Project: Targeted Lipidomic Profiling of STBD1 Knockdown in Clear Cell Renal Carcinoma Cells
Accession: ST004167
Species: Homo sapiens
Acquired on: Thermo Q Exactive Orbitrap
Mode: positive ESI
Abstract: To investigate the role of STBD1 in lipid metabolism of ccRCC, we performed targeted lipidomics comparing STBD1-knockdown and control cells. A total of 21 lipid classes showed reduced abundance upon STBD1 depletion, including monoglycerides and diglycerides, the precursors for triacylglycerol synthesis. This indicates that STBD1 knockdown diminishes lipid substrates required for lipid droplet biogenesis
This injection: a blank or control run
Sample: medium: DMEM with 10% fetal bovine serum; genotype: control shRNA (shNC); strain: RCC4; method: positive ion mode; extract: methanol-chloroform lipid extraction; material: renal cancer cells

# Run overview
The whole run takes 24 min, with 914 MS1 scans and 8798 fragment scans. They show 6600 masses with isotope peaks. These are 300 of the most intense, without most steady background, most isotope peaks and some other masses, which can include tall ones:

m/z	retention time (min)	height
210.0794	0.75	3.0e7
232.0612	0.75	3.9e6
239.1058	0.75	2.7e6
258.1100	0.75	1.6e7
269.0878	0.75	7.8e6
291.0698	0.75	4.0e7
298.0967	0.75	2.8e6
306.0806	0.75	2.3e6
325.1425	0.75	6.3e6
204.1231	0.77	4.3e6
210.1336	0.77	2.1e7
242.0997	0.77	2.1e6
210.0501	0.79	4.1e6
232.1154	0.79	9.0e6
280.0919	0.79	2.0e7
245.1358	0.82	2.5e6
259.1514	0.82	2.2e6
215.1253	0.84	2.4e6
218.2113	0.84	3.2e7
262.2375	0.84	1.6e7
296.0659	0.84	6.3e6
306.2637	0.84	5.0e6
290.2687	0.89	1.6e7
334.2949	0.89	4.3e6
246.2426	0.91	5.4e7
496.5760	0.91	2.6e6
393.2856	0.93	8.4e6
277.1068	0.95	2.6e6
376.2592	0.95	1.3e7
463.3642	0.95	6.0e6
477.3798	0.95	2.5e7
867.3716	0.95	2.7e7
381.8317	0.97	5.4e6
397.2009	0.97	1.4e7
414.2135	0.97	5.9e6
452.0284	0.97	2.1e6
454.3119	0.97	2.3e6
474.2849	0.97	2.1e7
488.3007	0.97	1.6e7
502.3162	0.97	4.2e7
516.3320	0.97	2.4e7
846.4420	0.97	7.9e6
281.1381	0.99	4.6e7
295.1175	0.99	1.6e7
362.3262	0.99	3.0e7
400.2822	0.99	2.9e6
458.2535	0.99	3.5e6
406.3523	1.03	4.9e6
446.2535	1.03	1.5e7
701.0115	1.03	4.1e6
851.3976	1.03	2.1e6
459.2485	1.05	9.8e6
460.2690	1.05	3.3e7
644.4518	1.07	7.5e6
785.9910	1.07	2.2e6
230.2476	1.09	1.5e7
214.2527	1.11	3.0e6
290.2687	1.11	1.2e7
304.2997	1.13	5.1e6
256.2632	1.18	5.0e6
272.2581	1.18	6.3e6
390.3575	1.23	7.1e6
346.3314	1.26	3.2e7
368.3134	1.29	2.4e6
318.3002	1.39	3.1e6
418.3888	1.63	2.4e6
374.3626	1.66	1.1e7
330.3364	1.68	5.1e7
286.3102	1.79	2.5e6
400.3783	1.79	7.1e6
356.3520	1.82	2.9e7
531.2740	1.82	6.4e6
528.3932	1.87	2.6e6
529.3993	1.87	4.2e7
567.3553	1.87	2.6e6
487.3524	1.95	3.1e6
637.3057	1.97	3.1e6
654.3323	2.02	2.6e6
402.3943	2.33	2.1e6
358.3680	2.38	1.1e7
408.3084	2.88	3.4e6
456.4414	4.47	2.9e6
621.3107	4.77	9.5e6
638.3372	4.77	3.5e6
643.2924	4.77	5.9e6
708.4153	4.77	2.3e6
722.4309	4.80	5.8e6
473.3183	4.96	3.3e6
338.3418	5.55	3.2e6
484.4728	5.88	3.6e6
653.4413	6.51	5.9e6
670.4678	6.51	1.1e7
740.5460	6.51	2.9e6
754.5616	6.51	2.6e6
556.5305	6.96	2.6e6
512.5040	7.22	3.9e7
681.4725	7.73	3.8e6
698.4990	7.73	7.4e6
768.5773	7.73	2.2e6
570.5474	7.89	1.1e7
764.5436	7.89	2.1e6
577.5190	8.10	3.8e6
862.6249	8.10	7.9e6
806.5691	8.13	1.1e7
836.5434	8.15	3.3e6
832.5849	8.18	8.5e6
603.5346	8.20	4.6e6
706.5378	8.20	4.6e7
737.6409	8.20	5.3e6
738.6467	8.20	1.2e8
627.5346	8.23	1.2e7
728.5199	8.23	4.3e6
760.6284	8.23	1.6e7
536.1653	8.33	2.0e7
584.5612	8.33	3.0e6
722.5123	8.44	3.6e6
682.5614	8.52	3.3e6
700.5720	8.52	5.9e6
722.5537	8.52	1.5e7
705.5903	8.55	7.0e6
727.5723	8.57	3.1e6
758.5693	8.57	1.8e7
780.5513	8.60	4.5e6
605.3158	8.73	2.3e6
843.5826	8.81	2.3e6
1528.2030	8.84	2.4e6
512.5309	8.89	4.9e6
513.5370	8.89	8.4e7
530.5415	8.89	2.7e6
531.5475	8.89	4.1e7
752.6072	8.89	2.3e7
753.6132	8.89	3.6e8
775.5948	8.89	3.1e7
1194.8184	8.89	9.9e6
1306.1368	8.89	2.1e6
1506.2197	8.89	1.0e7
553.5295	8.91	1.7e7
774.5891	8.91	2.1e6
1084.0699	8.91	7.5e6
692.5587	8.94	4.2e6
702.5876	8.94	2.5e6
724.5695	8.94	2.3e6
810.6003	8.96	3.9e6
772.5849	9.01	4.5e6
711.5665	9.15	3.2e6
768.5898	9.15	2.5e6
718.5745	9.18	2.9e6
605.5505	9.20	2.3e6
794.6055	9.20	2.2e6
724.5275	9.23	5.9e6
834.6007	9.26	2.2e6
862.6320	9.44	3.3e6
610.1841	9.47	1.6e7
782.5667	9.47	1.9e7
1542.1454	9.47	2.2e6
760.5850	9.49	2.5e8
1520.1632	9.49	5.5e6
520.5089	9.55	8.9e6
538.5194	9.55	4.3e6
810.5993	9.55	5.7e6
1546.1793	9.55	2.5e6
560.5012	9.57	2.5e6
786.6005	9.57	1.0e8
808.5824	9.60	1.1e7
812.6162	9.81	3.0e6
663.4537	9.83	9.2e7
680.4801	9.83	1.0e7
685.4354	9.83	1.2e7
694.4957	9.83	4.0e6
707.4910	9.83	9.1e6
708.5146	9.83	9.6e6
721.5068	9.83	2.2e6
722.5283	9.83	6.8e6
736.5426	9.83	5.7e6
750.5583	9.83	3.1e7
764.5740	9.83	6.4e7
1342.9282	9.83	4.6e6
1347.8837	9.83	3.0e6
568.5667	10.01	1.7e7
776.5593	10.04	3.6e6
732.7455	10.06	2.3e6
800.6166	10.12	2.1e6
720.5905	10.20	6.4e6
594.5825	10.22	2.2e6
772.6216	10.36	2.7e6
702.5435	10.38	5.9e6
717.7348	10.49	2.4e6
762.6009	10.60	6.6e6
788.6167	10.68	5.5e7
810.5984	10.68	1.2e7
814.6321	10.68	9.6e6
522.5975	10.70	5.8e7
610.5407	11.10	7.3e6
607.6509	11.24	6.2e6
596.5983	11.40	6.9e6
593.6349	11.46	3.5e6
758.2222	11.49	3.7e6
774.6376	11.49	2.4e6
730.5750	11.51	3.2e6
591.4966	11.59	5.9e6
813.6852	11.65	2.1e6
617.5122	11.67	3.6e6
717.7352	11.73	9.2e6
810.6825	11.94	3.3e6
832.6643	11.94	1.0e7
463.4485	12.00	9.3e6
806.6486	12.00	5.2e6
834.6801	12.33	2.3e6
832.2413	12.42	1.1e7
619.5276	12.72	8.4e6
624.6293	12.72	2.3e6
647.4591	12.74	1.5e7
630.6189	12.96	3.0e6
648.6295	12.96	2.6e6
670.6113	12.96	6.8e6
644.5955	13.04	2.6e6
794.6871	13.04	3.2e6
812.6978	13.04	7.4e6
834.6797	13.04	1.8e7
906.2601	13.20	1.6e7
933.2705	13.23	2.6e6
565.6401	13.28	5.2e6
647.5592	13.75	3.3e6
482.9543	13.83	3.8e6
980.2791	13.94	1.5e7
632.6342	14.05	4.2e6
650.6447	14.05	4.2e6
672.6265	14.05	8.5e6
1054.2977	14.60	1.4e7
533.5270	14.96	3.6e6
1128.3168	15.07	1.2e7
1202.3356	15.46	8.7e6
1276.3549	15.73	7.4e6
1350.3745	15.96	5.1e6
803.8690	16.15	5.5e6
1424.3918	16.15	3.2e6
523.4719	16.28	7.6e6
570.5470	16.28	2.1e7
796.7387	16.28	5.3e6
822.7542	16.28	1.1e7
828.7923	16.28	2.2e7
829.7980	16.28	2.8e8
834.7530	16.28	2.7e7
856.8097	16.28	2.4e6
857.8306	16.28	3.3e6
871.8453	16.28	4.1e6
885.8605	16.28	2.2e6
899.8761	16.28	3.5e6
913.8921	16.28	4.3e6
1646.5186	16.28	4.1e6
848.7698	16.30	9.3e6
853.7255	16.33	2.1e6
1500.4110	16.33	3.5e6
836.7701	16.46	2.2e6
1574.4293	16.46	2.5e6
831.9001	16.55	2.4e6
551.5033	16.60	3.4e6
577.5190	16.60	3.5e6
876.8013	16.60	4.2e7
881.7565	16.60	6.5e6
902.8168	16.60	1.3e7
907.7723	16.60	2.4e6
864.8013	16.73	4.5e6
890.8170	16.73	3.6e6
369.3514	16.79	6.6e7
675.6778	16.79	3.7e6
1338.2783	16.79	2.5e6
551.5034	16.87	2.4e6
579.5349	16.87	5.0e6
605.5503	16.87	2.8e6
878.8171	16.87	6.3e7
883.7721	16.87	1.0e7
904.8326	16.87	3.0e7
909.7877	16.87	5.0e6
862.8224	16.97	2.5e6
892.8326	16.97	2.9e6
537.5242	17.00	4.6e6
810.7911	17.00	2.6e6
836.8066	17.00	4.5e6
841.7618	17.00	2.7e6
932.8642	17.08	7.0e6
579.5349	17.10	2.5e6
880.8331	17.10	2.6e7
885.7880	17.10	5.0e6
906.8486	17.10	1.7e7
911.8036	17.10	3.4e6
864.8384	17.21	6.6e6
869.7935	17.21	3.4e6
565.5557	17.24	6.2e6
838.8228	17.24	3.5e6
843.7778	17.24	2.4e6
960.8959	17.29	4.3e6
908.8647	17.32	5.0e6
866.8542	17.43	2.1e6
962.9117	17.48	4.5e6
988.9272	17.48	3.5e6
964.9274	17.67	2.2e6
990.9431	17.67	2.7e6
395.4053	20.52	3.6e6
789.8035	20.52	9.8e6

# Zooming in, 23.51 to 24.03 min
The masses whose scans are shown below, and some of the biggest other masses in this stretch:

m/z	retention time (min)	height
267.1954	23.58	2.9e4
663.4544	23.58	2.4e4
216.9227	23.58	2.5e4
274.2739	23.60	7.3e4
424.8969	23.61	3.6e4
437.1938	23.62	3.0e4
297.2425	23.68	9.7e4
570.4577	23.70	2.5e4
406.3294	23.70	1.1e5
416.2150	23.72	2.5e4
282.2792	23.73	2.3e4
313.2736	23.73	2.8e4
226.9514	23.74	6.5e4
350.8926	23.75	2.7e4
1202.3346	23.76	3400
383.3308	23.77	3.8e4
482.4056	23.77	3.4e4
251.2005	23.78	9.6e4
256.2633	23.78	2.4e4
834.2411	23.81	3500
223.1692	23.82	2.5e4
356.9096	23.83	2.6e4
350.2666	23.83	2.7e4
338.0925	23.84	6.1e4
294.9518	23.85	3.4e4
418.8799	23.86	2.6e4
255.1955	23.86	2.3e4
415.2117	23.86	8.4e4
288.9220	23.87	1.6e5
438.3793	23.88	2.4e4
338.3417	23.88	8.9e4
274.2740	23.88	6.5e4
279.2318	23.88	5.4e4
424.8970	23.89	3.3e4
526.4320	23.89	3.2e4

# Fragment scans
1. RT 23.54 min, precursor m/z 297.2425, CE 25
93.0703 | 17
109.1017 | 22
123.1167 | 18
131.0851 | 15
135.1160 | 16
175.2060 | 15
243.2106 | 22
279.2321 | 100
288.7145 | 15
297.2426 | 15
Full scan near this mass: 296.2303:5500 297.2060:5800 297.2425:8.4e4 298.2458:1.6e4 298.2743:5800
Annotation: C18H33O3+; most likely C18H32O3 as [M+H]+. No structure assigned.

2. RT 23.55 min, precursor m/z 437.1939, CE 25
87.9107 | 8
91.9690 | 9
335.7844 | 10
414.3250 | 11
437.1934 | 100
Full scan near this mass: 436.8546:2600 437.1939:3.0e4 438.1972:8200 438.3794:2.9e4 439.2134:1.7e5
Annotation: Tentative composition C24H30NaO6+. This ion alone may not settle the call.

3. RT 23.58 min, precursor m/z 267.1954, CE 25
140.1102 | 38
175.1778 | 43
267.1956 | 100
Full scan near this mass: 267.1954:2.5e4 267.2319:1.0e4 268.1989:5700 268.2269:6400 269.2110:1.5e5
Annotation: Ion formula C16H27O3+; adduct and structure open. A better scan would help confirm this.

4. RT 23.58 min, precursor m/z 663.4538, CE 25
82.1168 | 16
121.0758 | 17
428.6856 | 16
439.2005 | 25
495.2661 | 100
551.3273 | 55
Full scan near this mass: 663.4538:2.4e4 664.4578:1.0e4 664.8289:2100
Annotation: Ion formula C42H64O4P+; adduct and structure open. A better scan would help confirm this.

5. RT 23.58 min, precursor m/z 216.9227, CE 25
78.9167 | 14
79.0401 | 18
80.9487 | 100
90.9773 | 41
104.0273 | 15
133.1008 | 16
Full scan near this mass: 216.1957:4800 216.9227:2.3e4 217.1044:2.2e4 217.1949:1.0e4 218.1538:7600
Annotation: Likely salt cluster ion: C2H2O4ClNa4+. (p = 0.97) The spectrum may be mixed.

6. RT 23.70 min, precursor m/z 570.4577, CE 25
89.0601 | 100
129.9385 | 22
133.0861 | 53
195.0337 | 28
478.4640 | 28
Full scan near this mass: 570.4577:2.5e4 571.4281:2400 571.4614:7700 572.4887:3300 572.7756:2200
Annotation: Tentative composition C29H64NO9+. (p = 0.64).
Peak assignments:
133.0861 = C6H13O3+
89.0601 = C4H9O2+

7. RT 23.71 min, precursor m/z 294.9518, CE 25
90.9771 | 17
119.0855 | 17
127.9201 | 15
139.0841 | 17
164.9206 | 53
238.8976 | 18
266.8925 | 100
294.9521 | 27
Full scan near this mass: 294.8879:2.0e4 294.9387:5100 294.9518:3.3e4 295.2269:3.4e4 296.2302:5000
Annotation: Likely inorganic or metal-containing ion. A better scan would help confirm this. (p = 0.78) The spectrum may be mixed.

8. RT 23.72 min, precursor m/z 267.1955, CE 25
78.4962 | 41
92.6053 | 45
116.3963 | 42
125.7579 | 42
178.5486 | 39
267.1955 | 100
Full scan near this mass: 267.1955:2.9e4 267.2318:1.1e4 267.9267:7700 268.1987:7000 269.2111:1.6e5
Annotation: Tentative composition C16H27O3+. A better scan would help confirm this. Some main peaks are unassigned, so the spectrum may be mixed.

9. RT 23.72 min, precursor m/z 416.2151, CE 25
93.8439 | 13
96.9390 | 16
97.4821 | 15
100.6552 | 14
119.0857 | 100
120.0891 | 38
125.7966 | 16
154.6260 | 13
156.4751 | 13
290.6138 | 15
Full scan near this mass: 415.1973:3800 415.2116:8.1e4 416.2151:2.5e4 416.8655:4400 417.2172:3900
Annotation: Tentative composition C24H31O6+. What was isolated is the M+1 isotope of that ion.

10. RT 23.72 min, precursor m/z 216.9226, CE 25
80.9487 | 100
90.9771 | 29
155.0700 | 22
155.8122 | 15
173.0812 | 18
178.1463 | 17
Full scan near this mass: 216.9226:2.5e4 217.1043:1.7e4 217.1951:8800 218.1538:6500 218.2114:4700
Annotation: Likely salt cluster ion: C2H2O4ClNa4+. (p = 0.97) The spectrum may be mixed.

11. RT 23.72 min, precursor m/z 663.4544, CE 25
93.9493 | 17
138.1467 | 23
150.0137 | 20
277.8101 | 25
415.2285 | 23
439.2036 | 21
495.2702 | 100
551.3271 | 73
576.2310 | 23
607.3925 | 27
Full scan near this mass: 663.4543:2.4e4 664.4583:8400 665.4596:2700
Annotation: Ion formula C42H64O4P+; adduct and structure open. A better scan would help confirm this.

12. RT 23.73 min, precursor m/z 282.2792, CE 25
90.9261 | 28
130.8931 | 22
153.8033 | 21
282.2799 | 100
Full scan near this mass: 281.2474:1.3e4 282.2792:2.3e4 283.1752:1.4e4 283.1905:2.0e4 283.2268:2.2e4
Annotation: Ion formula C18H36NO+; adduct and structure open.

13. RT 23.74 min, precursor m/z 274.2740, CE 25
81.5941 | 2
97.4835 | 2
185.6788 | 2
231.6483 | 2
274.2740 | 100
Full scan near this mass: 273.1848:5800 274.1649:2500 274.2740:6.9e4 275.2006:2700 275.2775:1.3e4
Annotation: Tentative composition C16H36NO2+. A better scan would help confirm this.

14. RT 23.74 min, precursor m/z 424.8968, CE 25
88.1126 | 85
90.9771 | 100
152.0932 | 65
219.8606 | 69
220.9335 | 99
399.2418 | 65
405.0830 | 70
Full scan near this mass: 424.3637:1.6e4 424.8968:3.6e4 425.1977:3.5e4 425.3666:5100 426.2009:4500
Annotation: Likely inorganic or metal-containing ion. A better scan would help confirm this. (p = 0.78) The spectrum may be mixed.

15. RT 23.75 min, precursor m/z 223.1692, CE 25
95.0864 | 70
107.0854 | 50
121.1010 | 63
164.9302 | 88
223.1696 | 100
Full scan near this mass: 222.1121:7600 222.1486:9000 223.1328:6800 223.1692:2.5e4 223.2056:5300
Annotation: Tentative composition C14H23O2+. (p = 0.90) The spectrum may be mixed.
Peak assignments:
223.1696 = C14H23O2+ precursor
121.1010 = C9H13+
107.0854 = C8H11+
95.0864 = C7H11+
Candidates for C14H22O2 [M+H]+, with the chance of each:
21% COC(=O)C1CC2(C(C)C)C=CC1(C)CC2
4% C=C1CCC2(CC1)C(C)CCC2C(=O)OC
4% 5,5,8-trimethyl-10-oxatricyclo[6.2.2.01,6]dodecan-9-one, CC12CCC3(CCCC(C)(C)C3C1)OC2=O
71% none of these

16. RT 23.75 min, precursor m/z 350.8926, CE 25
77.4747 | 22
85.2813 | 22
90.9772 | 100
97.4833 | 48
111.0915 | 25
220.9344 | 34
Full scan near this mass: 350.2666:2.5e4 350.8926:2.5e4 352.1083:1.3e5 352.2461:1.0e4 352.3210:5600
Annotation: Likely inorganic or metal-containing ion. A better scan would help confirm this. (p = 0.78)

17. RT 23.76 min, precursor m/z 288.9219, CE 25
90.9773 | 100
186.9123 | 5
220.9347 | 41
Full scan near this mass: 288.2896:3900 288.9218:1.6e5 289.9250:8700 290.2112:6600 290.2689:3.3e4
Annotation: Likely inorganic or metal-containing ion. (p = 0.80)

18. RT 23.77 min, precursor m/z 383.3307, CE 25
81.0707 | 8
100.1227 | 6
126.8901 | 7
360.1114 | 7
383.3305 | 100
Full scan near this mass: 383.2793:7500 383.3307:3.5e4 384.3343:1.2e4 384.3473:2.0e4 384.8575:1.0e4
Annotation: Tentative composition C27H43O+.

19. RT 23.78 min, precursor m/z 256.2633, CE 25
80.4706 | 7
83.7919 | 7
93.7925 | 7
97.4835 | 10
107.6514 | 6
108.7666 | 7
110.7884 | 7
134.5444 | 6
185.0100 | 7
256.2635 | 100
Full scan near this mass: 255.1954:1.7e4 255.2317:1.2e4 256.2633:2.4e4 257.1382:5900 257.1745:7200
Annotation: Tentative composition C16H34NO+. This ion alone may not settle the call.

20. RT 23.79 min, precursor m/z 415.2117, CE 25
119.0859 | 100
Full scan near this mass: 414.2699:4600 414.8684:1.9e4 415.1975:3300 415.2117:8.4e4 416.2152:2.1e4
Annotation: Tentative composition C24H31O6+. (p = 0.65).
Peak assignments:
119.0859 = C9H11+
Candidates for C24H30O6 [M+H]+, with the chance of each:
17% Dimethyldibenzylidene sorbitol, Cc1ccc(C2OC3COC(c4ccc(C)c(C)c4)OC3C(C(O)CO)O2)cc1C
6% CCc1ccc(C2OC3COC(c4ccc(CC)cc4)OC3C(C(O)CO)O2)cc1
77% none of these

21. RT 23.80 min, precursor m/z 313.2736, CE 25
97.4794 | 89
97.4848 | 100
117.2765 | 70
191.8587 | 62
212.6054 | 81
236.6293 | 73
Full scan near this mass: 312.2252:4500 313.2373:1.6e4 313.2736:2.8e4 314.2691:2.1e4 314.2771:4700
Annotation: Tentative composition C19H37O3+. A better scan would help confirm this. Some main peaks are unassigned, so the spectrum may be mixed. The spectrum may be mixed.

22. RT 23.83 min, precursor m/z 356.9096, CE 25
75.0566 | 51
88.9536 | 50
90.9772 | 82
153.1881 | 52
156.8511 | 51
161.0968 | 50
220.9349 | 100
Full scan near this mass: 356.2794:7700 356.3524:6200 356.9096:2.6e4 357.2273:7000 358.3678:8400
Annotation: Likely inorganic or metal-containing ion. (p = 0.65)

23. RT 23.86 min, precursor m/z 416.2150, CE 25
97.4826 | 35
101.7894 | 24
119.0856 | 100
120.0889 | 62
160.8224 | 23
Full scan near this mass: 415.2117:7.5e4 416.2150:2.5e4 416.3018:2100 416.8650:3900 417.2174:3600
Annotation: Tentative composition C24H31O6+. What was isolated is the M+1 isotope of that ion.

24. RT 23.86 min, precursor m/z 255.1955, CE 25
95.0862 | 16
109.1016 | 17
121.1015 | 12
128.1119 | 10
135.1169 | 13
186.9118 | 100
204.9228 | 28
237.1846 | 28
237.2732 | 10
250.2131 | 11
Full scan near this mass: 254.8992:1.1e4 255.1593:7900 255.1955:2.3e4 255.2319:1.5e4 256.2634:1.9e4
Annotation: Ion formula C15H27O3+; adduct and structure open. This ion alone may not settle the call. Some main peaks are unassigned, so the spectrum may be mixed. The spectrum may be mixed.

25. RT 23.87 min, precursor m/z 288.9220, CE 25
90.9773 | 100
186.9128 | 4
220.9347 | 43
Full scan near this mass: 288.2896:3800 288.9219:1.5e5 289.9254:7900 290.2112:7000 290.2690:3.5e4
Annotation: Likely inorganic or metal-containing ion. (p = 0.65)

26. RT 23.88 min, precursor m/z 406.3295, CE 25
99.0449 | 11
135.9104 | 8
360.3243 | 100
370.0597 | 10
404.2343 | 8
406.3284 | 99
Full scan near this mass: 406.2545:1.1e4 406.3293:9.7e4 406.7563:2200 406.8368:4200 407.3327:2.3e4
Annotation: Fragments with one fitting formula: 99.0449 C5H7O2+. Tentative formulas, best first: C23H45NNaO3+, score 0.16.

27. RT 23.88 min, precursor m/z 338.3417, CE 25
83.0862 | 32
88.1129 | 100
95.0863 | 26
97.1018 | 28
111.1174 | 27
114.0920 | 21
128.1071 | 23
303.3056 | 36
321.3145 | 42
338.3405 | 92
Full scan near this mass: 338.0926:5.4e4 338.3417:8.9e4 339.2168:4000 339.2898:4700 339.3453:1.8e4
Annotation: Mass differences fit H2O + NH3 to 303.3056. Fragments with one fitting formula: 128.1071 C7H14NO+, 114.0920 C6H12NO+, 111.1174 C8H15+, 97.1018 C7H13+, 95.0863 C7H11+, 88.1129 C5H14N+, 83.0862 C6H11+.

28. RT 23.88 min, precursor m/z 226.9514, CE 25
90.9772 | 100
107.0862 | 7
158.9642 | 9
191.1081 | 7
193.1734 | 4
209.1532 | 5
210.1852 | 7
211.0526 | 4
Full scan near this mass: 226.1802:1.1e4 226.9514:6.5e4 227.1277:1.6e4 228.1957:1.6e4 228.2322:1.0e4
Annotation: Likely salt cluster ion. (p = 0.97)

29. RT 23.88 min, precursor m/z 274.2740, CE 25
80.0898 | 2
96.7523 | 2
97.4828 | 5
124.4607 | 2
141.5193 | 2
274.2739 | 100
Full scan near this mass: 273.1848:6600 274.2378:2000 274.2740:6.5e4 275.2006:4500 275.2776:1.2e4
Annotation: Tentative composition C16H36NO2+. A better scan would help confirm this.

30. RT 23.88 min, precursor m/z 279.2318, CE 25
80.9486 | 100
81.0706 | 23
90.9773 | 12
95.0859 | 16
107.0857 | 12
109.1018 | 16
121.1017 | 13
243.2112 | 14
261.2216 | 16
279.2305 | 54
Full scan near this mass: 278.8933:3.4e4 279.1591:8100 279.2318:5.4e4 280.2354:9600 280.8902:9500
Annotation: Fragments with one fitting formula: 121.1017 C9H13+, 109.1018 C8H13+, 107.0857 C8H11+, 95.0859 C7H11+, 81.0706 C6H9+. The spectrum may be mixed.

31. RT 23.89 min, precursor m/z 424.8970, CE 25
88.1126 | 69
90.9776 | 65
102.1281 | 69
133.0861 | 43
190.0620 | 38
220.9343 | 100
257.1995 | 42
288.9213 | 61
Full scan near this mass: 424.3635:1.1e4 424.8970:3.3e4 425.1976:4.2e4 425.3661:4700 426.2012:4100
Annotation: Likely inorganic or metal-containing ion. (p = 0.80) The spectrum may be mixed.

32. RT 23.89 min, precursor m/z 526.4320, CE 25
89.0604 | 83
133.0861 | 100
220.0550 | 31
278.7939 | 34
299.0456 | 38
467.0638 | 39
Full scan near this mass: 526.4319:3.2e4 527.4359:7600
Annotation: Tentative composition C27H60NO8+. A better scan would help confirm this. (p = 0.77)

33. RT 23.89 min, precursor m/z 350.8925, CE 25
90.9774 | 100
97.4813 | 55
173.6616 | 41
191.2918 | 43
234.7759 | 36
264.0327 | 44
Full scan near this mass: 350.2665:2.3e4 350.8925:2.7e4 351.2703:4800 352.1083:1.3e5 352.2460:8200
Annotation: Likely inorganic or metal-containing ion. A better scan would help confirm this. (p = 0.78)

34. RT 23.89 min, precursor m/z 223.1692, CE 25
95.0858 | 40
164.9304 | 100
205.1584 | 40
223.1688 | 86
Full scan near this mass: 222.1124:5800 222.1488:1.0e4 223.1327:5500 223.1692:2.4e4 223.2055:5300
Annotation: Ion formula C14H23O2+; adduct and structure open. A better scan would help confirm this.

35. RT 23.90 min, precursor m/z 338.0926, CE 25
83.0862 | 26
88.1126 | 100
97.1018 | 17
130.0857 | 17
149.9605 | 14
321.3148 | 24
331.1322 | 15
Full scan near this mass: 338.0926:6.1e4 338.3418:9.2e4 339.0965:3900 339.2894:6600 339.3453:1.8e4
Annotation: Fragments with one fitting formula: 97.1018 C7H13+, 88.1126 C5H14N+, 83.0862 C6H11+. The spectrum may be mixed.

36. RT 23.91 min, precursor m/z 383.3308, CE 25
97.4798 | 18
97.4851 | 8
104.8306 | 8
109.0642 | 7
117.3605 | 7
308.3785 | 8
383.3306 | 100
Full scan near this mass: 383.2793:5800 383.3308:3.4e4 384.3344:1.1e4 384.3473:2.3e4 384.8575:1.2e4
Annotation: Tentative composition C27H43O+. A better scan would help confirm this.

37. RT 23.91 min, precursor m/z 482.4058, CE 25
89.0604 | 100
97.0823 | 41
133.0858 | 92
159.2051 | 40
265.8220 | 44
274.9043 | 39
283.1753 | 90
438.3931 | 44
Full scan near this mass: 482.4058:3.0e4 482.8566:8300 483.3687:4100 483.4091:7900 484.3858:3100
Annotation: Ion formula C25H56NO7+; adduct and structure open. A better scan would help confirm this.

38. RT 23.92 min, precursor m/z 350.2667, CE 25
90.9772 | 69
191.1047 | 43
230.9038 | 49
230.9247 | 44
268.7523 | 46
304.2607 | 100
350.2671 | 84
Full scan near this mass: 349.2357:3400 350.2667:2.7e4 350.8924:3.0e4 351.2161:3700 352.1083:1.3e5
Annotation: Tentative composition C19H37NNaO3+. A better scan would help confirm this.

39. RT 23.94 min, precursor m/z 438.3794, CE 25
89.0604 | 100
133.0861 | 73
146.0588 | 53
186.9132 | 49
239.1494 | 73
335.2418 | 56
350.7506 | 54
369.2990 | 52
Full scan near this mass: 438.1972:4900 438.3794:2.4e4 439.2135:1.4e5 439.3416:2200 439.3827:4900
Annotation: C23H52NO6+; most likely C23H48O6 as [M+NH4]+. No structure assigned. A better scan would help confirm this. (p = 0.86).
Peak assignments:
239.1494 = C10H23O6+
Candidates for C23H48O6 [M+NH4]+, with the chance of each:
12% 2-[2-[2-[2-(2-tridecoxyethoxy)ethoxy]ethoxy]ethoxy]ethanol, CCCCCCCCCCCCCOCCOCCOCCOCCOCCO
4% CCCCCCCCCCCC(C)OCCOCCOCCOCCOCCO (in silico)
84% none of these

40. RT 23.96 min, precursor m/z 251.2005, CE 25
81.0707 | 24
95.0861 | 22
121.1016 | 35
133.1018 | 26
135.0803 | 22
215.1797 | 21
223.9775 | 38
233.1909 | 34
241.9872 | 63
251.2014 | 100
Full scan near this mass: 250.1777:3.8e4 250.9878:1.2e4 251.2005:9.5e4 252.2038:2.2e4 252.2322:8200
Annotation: Ion formula C16H27O2+; adduct and structure open. (p = 1.00).
Peak assignments:
251.2014 = C16H27O2+ precursor
233.1909 = C16H25O+ (H2O lost)
215.1797 = C16H23+ (2 H2O lost)
135.0803 = C9H11O+
133.1018 = C10H13+
121.1016 = C9H13+
95.0861 = C7H11+
81.0707 = C6H9+

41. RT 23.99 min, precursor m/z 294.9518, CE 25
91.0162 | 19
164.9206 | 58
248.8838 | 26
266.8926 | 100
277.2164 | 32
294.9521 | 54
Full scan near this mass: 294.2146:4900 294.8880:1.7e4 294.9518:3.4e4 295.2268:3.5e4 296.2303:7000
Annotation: Likely inorganic or metal-containing ion. (p = 0.80) The spectrum may be mixed.

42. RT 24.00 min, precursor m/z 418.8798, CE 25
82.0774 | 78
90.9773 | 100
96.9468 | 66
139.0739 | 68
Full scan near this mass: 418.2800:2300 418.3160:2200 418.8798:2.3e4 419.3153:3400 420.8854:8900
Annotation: Likely inorganic or metal-containing ion. A better scan would help confirm this. (p = 0.78)

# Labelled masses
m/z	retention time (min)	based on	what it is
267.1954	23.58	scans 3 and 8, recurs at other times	probably C16H27O3+ (perhaps background, or a peak's tail)
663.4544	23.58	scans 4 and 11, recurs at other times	probably C42H64O4P+ (perhaps background, or a peak's tail)
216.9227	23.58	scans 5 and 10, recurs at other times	probably a salt cluster ion (perhaps background, or a peak's tail)
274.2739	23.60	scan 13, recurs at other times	tentatively C16H36NO2+ (perhaps background, or a peak's tail)
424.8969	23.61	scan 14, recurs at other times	probably an inorganic or metal-containing ion (perhaps background, or a peak's tail)
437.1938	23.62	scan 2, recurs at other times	tentatively C24H30NaO6+ (perhaps background, or a peak's tail)
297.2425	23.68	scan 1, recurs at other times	probably C18H32O3 [M+H]+ (perhaps background, or a peak's tail)
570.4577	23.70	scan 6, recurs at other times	tentatively C29H64NO9+ (perhaps background, or a peak's tail)
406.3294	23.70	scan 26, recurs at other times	not assigned (perhaps background, or a peak's tail)
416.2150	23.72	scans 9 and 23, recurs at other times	perhaps an isotope peak of C24H31O6+ (perhaps background, or a peak's tail)
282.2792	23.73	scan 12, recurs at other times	probably C18H36NO+ (perhaps background, or a peak's tail)
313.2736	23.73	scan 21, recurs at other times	tentatively C19H37O3+ (the spectrum may be mixed) (perhaps background, or a peak's tail)
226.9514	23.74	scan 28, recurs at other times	probably a salt cluster ion (perhaps background, or a peak's tail)
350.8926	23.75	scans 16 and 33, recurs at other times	probably an inorganic or metal-containing ion (perhaps background, or a peak's tail)
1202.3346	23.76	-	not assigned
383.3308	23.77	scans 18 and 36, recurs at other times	tentatively C27H43O+ (perhaps background, or a peak's tail)
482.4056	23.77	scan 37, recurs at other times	probably C25H56NO7+ (perhaps background, or a peak's tail)
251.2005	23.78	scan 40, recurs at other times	C16H27O2+ (perhaps background, or a peak's tail)
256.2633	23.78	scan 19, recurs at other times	tentatively C16H34NO+ (perhaps background, or a peak's tail)
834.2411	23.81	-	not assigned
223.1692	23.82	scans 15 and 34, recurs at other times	tentatively C14H23O2+ (the spectrum may be mixed) (perhaps background, or a peak's tail)
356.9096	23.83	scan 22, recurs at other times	probably an inorganic or metal-containing ion (perhaps background, or a peak's tail)
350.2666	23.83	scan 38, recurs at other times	tentatively C19H37NNaO3+ (perhaps background, or a peak's tail)
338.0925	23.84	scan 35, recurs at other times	not assigned (perhaps background, or a peak's tail)
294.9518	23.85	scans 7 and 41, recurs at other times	probably an inorganic or metal-containing ion (perhaps background, or a peak's tail)
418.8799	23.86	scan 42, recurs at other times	probably an inorganic or metal-containing ion (perhaps background, or a peak's tail)
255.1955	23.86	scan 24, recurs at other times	probably C15H27O3+ (the spectrum may be mixed) (perhaps background, or a peak's tail)
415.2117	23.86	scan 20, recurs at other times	tentatively C24H31O6+ (perhaps background, or a peak's tail)
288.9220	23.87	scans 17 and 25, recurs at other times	probably an inorganic or metal-containing ion (perhaps background, or a peak's tail)
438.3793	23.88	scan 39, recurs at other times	probably C23H48O6 [M+NH4]+ (perhaps background, or a peak's tail)
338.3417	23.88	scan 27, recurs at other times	not assigned (perhaps background, or a peak's tail)
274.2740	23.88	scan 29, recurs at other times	tentatively C16H36NO2+ (perhaps background, or a peak's tail)
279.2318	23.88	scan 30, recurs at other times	not assigned (perhaps background, or a peak's tail)
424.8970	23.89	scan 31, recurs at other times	probably an inorganic or metal-containing ion (perhaps background, or a peak's tail)
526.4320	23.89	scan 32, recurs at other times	tentatively C27H60NO8+ (perhaps background, or a peak's tail)